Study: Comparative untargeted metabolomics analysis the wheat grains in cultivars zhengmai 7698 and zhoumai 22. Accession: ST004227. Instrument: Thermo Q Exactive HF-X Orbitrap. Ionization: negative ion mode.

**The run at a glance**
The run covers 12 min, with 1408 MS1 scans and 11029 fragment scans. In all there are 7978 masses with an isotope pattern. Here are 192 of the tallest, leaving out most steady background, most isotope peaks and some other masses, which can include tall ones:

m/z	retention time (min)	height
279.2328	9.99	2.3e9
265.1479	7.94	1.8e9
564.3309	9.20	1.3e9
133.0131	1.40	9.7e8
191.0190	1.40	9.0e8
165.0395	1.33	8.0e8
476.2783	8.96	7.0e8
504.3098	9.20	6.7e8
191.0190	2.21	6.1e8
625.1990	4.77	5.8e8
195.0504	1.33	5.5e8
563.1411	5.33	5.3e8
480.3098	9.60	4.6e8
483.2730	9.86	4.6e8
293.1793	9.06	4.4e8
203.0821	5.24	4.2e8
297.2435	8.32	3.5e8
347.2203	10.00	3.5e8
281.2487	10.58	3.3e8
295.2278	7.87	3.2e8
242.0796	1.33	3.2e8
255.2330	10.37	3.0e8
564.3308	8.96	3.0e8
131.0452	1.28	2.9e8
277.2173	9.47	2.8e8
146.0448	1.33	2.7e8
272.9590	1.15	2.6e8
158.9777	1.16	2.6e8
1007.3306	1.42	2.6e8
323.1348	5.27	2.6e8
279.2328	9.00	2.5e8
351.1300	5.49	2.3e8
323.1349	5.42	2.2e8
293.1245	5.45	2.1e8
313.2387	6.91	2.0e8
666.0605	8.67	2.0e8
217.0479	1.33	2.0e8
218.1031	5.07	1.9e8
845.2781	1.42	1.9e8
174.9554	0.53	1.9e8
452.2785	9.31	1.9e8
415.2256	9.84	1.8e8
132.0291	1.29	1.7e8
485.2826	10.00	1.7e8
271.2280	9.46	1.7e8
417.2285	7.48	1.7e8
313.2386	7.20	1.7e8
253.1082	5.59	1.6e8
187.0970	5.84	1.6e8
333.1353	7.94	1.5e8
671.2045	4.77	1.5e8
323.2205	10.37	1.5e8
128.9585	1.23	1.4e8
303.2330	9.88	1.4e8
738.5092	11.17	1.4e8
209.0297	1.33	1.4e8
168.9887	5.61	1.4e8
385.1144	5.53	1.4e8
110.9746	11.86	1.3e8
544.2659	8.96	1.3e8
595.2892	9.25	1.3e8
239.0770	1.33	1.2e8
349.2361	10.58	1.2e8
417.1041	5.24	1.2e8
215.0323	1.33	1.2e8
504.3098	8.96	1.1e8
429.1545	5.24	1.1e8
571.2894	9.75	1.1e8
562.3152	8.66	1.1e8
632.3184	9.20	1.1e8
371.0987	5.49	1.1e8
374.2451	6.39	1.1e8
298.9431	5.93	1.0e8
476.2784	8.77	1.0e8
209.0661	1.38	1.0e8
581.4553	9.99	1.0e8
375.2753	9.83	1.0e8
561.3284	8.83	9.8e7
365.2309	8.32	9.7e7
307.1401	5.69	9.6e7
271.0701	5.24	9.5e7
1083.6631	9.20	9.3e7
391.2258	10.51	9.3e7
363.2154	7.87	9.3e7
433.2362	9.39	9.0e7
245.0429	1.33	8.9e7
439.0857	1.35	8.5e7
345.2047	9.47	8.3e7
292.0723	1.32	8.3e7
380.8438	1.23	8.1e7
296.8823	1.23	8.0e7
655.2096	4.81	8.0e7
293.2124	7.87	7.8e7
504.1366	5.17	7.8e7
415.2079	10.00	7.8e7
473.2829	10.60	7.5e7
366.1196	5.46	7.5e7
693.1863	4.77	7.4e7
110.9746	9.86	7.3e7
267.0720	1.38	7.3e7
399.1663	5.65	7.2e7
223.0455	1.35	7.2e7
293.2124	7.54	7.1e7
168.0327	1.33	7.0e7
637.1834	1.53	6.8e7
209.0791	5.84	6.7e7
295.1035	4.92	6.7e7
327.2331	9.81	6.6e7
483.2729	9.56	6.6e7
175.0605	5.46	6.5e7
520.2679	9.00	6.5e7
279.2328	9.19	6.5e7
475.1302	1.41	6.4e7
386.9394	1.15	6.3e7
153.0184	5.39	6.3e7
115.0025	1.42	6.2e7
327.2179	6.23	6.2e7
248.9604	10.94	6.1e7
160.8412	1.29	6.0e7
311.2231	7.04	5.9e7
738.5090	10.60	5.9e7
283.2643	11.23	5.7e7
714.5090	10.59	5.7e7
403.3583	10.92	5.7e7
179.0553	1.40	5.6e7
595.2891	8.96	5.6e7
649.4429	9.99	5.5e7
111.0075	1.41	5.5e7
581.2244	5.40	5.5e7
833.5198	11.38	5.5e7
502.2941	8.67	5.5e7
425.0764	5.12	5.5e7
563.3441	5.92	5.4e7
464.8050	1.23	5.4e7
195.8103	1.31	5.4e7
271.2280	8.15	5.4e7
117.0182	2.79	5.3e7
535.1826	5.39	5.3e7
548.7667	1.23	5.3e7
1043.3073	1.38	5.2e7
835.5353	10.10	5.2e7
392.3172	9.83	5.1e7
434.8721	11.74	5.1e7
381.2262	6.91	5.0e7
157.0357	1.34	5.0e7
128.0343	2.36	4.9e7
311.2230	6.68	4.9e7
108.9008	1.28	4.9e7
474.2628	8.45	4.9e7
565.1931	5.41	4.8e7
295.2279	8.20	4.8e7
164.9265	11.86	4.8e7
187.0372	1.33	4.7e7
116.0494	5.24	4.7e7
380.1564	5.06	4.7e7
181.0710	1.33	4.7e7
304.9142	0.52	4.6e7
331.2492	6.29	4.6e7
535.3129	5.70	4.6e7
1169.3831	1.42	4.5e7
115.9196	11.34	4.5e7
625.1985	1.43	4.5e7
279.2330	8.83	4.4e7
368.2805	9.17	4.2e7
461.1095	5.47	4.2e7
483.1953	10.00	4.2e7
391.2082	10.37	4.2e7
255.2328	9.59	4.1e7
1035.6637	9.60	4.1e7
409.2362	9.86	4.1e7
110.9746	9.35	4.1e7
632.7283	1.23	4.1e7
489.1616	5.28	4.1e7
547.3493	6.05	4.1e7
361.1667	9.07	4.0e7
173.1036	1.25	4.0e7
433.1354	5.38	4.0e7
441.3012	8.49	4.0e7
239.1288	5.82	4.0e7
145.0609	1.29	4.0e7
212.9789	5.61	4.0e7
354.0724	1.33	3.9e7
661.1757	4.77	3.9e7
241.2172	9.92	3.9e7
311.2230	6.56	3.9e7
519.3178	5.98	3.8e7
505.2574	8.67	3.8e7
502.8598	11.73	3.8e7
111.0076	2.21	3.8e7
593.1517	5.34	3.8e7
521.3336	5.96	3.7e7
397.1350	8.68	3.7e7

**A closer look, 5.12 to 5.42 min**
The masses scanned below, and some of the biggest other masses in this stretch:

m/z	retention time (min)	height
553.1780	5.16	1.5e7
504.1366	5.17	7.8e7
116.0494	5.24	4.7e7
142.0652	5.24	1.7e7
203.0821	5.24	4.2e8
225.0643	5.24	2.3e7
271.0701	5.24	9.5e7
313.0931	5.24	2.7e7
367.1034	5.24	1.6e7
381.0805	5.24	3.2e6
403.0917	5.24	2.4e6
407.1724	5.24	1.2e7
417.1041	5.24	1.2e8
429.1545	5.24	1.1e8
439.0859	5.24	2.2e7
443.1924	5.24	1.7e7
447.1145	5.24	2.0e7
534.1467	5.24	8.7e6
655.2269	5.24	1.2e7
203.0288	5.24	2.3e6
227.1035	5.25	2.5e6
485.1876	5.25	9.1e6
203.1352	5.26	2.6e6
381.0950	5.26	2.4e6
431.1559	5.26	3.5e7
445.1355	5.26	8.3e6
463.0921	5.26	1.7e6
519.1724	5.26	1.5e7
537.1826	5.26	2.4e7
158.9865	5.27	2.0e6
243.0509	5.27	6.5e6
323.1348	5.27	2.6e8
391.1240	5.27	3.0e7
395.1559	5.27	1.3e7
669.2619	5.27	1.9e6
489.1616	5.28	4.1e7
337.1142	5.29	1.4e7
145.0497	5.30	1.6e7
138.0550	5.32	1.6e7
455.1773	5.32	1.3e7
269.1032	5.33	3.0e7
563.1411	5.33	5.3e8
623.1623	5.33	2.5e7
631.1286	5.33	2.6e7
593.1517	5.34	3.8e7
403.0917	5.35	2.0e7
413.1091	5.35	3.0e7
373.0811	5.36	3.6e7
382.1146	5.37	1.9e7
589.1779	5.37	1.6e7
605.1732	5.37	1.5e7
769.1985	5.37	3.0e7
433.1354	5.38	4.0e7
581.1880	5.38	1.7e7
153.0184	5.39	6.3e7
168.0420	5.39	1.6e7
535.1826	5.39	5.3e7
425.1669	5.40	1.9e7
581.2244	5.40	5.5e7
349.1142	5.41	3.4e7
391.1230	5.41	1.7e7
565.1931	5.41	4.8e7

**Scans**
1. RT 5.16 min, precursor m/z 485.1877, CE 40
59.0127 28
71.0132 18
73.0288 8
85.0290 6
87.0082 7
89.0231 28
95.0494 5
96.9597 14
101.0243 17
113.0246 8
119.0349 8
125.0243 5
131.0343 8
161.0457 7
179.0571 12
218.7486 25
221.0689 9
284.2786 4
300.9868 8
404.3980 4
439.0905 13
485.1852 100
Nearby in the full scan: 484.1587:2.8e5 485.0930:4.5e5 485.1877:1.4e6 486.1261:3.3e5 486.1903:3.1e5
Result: Composition C19H33O14-; not identified further.
Annotated peaks:
485.1852 = C19H33O14- precursor
131.0343 = C5H7O4-
125.0243 = C6H5O3-
119.0349 = C4H7O4-
113.0246 = C5H5O3-
101.0243 = C4H5O3-
95.0494 = C6H7O-
89.0231 = C3H5O3-
87.0082 = C3H3O3-
85.0290 = C4H5O2-
73.0288 = C3H5O2-
71.0132 = C3H3O2-
59.0127 = C2H3O2-

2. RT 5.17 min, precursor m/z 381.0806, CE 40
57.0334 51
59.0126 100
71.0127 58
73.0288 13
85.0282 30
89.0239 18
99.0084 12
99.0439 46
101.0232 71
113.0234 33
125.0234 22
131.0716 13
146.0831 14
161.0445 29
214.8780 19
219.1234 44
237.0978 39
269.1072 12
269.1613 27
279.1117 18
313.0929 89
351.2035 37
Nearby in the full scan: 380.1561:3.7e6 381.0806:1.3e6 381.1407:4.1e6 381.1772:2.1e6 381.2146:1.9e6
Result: Composition C15H18NaO10-; not identified further. Another ion of the same compound would help confirm this.
Annotated peaks:
161.0445 = C6H9O5-
125.0234 = C6H5O3-
113.0234 = C5H5O3-
101.0232 = C4H5O3-
99.0439 = C5H7O2-
99.0084 = C4H3O3-
89.0239 = C3H5O3-
85.0282 = C4H5O2-
73.0288 = C3H5O2-
71.0127 = C3H3O2-
59.0126 = C2H3O2-
57.0334 = C3H5O-

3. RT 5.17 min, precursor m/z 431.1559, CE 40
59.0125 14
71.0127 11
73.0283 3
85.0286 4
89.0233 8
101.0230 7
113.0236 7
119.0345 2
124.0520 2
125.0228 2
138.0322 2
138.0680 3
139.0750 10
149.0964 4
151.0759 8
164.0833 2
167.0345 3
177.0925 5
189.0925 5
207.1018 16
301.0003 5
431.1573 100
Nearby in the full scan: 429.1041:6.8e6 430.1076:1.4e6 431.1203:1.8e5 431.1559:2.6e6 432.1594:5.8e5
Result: Formula: undetermined. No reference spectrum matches.

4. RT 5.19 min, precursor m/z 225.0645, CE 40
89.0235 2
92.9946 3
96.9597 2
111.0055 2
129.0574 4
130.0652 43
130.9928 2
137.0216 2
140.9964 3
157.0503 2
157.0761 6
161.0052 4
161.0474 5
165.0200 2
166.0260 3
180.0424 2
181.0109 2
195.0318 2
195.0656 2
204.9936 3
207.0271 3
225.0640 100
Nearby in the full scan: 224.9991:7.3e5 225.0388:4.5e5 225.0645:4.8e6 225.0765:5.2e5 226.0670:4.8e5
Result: [M+Na-2H]- of C11H12N2O2, probably Tryptophan, NC(Cc1c[nH]c2ccccc12)C(=O)O. Class: Indoles and derivatives. Another ion of the same compound would help confirm this.
Annotated peaks:
225.0640 = C11H10N2NaO2- precursor
180.0424 = C10H7NNaO- (CH3NO lost)
166.0260 = C9H5NNaO- (C2H5NO lost)
161.0474 = C9H7NO2-•
157.0761 = C10H9N2- (*C(N)Cc1c[nH]c2ccccc12)
130.0652 = C9H8N- (*Cc1c[nH]c2ccccc12)
92.9946 = C3H2NaO2- (C8H8N2 lost)

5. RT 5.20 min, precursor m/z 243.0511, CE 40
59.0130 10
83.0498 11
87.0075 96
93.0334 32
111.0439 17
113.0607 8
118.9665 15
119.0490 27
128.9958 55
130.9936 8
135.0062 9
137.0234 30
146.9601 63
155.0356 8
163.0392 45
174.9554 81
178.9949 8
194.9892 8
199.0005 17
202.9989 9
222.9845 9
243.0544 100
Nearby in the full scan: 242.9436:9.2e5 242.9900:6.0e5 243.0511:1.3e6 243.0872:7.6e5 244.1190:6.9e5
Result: Formula: undetermined. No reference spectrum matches. The spectrum may be mixed.

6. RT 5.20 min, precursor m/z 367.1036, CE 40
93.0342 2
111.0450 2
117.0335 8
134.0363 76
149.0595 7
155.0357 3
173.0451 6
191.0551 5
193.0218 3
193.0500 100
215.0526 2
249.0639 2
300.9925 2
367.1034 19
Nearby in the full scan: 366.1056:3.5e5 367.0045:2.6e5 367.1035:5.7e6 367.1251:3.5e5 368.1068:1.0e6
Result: Neutral formula C17H20O9 ([M-H]-); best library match 3-O-Feruloylquinic acid, SMILES C(=O)(C=Cc1ccc(O)c(OC)c1)OC1CC(O)(C(=O)O)CC(O)C1O.
Annotated peaks:
367.1034 = C17H19O9- precursor
193.0500 = C10H9O4- (*OC(=O)C=Cc1ccc(O)c(OC)c1)
191.0551 = C7H11O6- quinate
173.0451 = C7H9O5- (*C1CC(O)(C(=O)O)CC(O)C1O)
149.0595 = C9H9O2- (*C=Cc1ccc(O)c(OC)c1)
134.0363 = C8H6O2-•
117.0335 = C8H5O-
111.0450 = C6H7O2-
93.0342 = C6H5O-

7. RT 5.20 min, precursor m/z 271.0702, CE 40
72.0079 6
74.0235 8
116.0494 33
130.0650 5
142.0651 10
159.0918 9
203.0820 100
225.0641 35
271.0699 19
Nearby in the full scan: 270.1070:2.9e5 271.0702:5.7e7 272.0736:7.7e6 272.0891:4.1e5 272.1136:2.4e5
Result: Appears at about the same time as scan 4, and together they fit one molecule, C11H12N2O2, as [M+Na-2H]- there and [M-H+HCOONa]- here. The ion is then C12H12N2NaO4-.
Annotated peaks:
271.0699 = C12H12N2NaO4- precursor
203.0820 = C11H11N2O2- (CHNaO2 lost)
159.0918 = C10H11N2- (C2HNaO4 lost)
142.0651 = C10H8N- (C2H4NNaO4 lost)
130.0650 = C9H8N- (C3H4NNaO4 lost)
116.0494 = C8H6N- (C4H6NNaO4 lost)
74.0235 = C2H4NO2- (C10H8NNaO2 lost)
72.0079 = C2H2NO2- (C10H10NNaO2 lost)

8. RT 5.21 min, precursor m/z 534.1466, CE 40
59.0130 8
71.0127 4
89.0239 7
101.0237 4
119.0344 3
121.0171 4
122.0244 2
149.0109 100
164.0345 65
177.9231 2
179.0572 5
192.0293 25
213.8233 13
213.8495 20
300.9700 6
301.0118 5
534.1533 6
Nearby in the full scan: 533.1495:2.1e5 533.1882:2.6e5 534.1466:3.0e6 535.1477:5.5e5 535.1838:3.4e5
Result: Composition C21H28NO15-; not identified further. Class: Benzoxazines.
Annotated peaks:
192.0293 = C9H6NO4-
164.0345 = C8H6NO3-
89.0239 = C3H5O3-
59.0130 = C2H3O2-

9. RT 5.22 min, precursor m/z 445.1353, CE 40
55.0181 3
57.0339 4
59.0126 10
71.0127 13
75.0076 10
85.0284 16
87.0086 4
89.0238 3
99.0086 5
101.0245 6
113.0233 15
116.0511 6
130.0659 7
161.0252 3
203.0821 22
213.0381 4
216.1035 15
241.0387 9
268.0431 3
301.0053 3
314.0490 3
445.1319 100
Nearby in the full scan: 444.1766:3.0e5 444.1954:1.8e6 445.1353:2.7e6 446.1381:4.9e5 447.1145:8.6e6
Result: Best ion formula, uncertain: C19H25O12-. A better scan would help confirm this.
Annotated peaks:
445.1319 = C19H25O12- precursor
213.0381 = C9H9O6-
113.0233 = C5H5O3-
101.0245 = C4H5O3-
99.0086 = C4H3O3-
89.0238 = C3H5O3-
87.0086 = C3H3O3-
85.0284 = C4H5O2-
75.0076 = C2H3O3-
71.0127 = C3H3O2-
59.0126 = C2H3O2-
57.0339 = C3H5O-
55.0181 = C3H3O-

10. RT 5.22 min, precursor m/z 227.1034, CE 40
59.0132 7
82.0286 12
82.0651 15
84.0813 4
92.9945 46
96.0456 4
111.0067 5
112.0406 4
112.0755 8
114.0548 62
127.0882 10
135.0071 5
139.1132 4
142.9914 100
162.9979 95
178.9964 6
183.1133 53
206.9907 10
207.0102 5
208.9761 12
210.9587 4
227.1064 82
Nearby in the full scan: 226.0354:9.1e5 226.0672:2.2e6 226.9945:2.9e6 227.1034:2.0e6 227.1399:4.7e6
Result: Losses from the precursor: CO2 to 183.1133. Formula: undetermined. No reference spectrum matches. The spectrum may be mixed.

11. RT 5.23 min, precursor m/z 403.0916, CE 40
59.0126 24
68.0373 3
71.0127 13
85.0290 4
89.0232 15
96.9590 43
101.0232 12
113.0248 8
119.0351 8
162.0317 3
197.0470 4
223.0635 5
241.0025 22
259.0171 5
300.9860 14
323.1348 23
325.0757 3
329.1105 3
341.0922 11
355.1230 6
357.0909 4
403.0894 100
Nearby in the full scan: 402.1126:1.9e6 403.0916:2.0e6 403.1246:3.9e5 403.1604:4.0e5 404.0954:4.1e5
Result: Composition C13H23O12S-; not identified further.
Annotated peaks:
403.0894 = C13H23O12S- precursor
355.1230 = C13H23O11- (OS lost)
325.0757 = C11H17O11- (C2H6OS lost)
300.9860 = C7H9O11S- (C6H14O lost)
223.0635 = C8H15O5S- (C5H8O7 lost)
197.0470 = C6H13O5S-
119.0351 = C4H7O4-
101.0232 = C4H5O3-
96.9590 = HO4S-
89.0232 = C3H5O3-
85.0290 = C4H5O2-
71.0127 = C3H3O2-
59.0126 = C2H3O2-

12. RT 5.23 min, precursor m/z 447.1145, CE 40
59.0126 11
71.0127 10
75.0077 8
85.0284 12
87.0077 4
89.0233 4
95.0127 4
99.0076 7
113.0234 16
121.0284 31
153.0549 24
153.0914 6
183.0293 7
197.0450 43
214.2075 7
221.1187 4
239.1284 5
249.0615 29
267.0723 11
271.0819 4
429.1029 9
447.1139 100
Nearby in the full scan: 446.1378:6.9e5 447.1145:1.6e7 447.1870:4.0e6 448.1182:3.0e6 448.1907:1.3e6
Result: Composition C18H23O13-; not identified further. Class: Tannins.
Annotated peaks:
447.1139 = C18H23O13- precursor
197.0450 = C9H9O5-
183.0293 = C8H7O5-
153.0914 = C9H13O2-
153.0549 = C8H9O3-
121.0284 = C7H5O2-
113.0234 = C5H5O3-
99.0076 = C4H3O3-
95.0127 = C5H3O2-
89.0233 = C3H5O3-
87.0077 = C3H3O3-
85.0284 = C4H5O2-
75.0077 = C2H3O3-
71.0127 = C3H3O2-
59.0126 = C2H3O2-

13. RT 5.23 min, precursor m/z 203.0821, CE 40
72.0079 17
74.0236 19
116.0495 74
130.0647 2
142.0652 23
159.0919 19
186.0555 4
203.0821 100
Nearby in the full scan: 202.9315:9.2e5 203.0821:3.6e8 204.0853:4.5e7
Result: Comes out with scan 4, and the two masses fit one molecule, C11H12N2O2, as [M+Na-2H]- there and [M-H]- here. C11H12N2O2, seen as [M-H]-. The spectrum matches Tryptophan, O=C(O)C(N)Cc1c[nH]c2ccccc12 (MSI level 2).
Annotated peaks:
203.0821 = C11H11N2O2- precursor
186.0555 = C11H8NO2- (NH3 lost)
159.0919 = C10H11N2- (CO2 lost)
142.0652 = C10H8N- (CH3NO2 lost)
130.0647 = C9H8N- (*Cc1c[nH]c2ccccc12)
116.0495 = C8H6N- (*c1c[nH]c2ccccc12)
74.0236 = C2H4NO2- glycinate
72.0079 = C2H2NO2- (C9H9N lost)

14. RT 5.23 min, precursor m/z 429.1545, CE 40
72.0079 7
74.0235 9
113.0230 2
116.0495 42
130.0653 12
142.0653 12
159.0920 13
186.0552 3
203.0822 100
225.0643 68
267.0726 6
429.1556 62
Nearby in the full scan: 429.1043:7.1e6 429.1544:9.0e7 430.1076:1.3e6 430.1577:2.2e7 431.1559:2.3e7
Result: Comes out with scan 4, and together they fit one molecule, C11H12N2O2, as [M+Na-2H]- there and [2M+Na-2H]- here. [2M+Na-2H]-, C11H12N2O2, NC(Cc1c[nH]c2ccccc12)C(=O)O, Tryptophan [level 2]. Class: Indoles and derivatives.
Annotated peaks:
429.1556 = C22H22N4NaO4- precursor
159.0920 = C10H11N2- (*C(N)Cc1c[nH]c2ccccc12)
142.0653 = C10H8N-
130.0653 = C9H8N- (*Cc1c[nH]c2ccccc12)
116.0495 = C8H6N- (*c1c[nH]c2ccccc12)
72.0079 = C2H2NO2-

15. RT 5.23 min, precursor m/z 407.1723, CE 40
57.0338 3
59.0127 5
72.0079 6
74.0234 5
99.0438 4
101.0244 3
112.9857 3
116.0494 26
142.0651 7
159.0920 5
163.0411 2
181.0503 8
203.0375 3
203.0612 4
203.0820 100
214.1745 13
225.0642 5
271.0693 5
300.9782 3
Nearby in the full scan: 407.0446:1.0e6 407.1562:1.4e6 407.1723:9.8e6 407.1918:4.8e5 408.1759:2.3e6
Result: Elutes with scan 4, and together they fit one molecule, C11H12N2O2, as [M+Na-2H]- there and [2M-H]- here. That would make the ion C22H23N4O4-.
Annotated peaks:
203.0820 = C11H11N2O2-
159.0920 = C10H11N2-
142.0651 = C10H8N-
116.0494 = C8H6N-
99.0438 = C5H7O2-
74.0234 = C2H4NO2-
72.0079 = C2H2NO2-
59.0127 = C2H3O2-

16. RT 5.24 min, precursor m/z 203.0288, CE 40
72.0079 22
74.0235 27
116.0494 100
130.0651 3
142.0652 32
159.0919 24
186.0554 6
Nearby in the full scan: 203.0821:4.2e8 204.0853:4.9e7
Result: Formula: undetermined. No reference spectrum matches. The spectrum may be mixed.

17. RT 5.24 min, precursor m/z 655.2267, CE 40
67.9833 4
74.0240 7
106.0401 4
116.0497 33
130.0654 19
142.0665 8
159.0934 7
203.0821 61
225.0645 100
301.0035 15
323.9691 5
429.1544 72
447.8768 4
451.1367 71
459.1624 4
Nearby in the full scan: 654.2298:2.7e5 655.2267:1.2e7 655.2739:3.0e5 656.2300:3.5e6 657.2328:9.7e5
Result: Formula: undetermined. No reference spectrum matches.

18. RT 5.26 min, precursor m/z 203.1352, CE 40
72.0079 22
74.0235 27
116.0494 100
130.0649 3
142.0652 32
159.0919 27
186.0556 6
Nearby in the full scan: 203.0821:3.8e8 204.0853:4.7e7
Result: Formula: undetermined. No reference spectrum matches. The spectrum may be mixed.

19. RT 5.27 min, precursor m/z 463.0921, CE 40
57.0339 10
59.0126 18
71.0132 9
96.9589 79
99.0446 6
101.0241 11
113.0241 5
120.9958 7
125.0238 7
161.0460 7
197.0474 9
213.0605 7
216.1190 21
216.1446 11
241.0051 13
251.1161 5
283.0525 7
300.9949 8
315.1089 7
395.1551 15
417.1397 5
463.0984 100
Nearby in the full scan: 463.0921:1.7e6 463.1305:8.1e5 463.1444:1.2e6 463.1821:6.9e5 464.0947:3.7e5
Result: Formula: undetermined. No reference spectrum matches. The spectrum may be mixed.

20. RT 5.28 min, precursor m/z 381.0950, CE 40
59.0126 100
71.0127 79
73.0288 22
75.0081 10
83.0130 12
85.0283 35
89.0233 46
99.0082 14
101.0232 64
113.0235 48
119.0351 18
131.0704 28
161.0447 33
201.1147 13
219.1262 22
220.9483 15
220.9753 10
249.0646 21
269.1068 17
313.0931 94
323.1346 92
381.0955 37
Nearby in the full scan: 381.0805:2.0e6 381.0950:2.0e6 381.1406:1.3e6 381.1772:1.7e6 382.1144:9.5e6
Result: Formula: undetermined. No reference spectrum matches. The spectrum may be mixed.

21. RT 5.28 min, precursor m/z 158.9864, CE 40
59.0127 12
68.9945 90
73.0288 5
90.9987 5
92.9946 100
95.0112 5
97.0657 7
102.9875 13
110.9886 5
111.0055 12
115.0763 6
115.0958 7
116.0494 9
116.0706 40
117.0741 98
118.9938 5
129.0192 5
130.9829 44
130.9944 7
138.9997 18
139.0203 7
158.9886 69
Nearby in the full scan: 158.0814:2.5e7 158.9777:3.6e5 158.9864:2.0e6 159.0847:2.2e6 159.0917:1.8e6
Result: Formula: undetermined. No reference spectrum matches. The spectrum may be mixed.

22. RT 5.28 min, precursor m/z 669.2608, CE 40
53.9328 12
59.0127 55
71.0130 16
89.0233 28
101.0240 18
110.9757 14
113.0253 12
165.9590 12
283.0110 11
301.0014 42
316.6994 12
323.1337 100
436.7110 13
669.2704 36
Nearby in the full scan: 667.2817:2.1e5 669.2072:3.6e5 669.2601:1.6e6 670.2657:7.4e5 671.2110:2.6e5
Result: Formula: undetermined. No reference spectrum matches.

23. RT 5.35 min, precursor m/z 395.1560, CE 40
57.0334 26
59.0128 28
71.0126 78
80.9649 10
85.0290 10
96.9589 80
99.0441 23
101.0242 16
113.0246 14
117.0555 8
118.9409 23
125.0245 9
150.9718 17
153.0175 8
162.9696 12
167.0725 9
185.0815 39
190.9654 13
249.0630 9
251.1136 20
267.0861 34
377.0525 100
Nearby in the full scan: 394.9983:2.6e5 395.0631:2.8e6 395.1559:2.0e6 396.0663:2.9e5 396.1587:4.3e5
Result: Best ion formula, uncertain: C16H27O11-. The spectrum may be mixed.

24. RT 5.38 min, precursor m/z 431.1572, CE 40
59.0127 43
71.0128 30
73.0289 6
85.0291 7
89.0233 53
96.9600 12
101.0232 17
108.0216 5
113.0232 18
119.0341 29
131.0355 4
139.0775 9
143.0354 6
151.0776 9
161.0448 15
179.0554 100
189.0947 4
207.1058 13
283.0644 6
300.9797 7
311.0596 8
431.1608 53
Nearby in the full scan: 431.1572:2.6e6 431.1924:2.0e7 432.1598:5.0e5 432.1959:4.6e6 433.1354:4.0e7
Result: Formula: undetermined. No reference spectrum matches. The spectrum may be mixed.

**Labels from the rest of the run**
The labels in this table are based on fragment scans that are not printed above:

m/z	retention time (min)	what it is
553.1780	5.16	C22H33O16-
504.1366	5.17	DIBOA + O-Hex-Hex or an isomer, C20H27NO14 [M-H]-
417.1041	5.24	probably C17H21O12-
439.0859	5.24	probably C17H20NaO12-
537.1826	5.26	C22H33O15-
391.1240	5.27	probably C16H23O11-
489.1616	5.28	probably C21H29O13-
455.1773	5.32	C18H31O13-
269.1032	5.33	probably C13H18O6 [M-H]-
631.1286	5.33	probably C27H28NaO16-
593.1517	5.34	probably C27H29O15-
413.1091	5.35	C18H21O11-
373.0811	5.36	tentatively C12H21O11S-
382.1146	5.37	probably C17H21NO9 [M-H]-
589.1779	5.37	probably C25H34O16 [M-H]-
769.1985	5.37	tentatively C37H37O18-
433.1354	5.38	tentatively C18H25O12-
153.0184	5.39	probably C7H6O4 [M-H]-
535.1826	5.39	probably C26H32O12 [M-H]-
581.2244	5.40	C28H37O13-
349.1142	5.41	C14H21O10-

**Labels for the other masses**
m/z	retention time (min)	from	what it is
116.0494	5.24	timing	probably an in-source fragment of the molecule that gives 203.0821 (putatively Tryptophan)
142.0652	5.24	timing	probably an in-source fragment of the molecule that gives 203.0821 (putatively Tryptophan)
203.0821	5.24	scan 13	putatively Tryptophan, C11H12N2O2 [M-H]-
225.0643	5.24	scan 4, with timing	probably [M+Na-2H]- of the molecule that gives 203.0821 (putatively Tryptophan)
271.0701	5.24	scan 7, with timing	probably [M-H+HCOONa]- of the molecule that gives 203.0821 (putatively Tryptophan)
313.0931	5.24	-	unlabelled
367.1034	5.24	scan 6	putatively 3-O-Feruloylquinic acid, C17H20O9 [M-H]-
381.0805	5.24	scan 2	probably C15H18NaO10-
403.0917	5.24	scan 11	C13H23O12S-
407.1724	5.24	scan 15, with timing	probably [2M-H]- of the molecule that gives 203.0821 (putatively Tryptophan)
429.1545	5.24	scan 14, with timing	probably [2M+Na-2H]- of the molecule that gives 203.0821 (putatively Tryptophan)
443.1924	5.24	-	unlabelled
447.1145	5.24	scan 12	C18H23O13-
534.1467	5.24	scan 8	C21H28NO15-
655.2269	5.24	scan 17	unlabelled
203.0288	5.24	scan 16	unlabelled
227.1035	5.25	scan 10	unlabelled
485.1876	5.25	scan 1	C19H33O14-
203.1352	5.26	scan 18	unlabelled
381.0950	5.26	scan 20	unlabelled
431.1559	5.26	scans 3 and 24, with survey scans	probably an isotope peak of 429.1545
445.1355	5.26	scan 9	tentatively C19H25O12-
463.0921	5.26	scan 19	unlabelled
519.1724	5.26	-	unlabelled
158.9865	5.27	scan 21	unlabelled
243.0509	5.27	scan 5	unlabelled
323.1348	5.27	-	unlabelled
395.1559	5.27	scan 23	tentatively C16H27O11- (the spectrum may be mixed)
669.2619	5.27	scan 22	unlabelled
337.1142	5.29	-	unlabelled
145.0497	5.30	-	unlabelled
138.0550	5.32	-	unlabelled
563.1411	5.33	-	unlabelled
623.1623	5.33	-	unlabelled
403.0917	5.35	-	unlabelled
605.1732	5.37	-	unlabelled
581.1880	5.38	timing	probably [M+HCOO]- of the molecule that gives 535.1826 (C26H32O12)
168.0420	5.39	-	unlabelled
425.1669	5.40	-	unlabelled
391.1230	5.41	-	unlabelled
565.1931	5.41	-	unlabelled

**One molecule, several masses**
- At 5.24 min, 7 masses probably come from one molecule, putatively Tryptophan (C11H12N2O2): 203.0821 [M-H]-, 225.0643 [M+Na-2H]-, 271.0701 [M-H+HCOONa]-, 407.1724 [2M-H]-, 429.1545 [2M+Na-2H]-, 116.0494 fragment and 142.0652 fragment.
- At 5.39 min, 2 masses probably come from one molecule, C26H32O12: 535.1826 [M-H]- and 581.1880 [M+HCOO]-.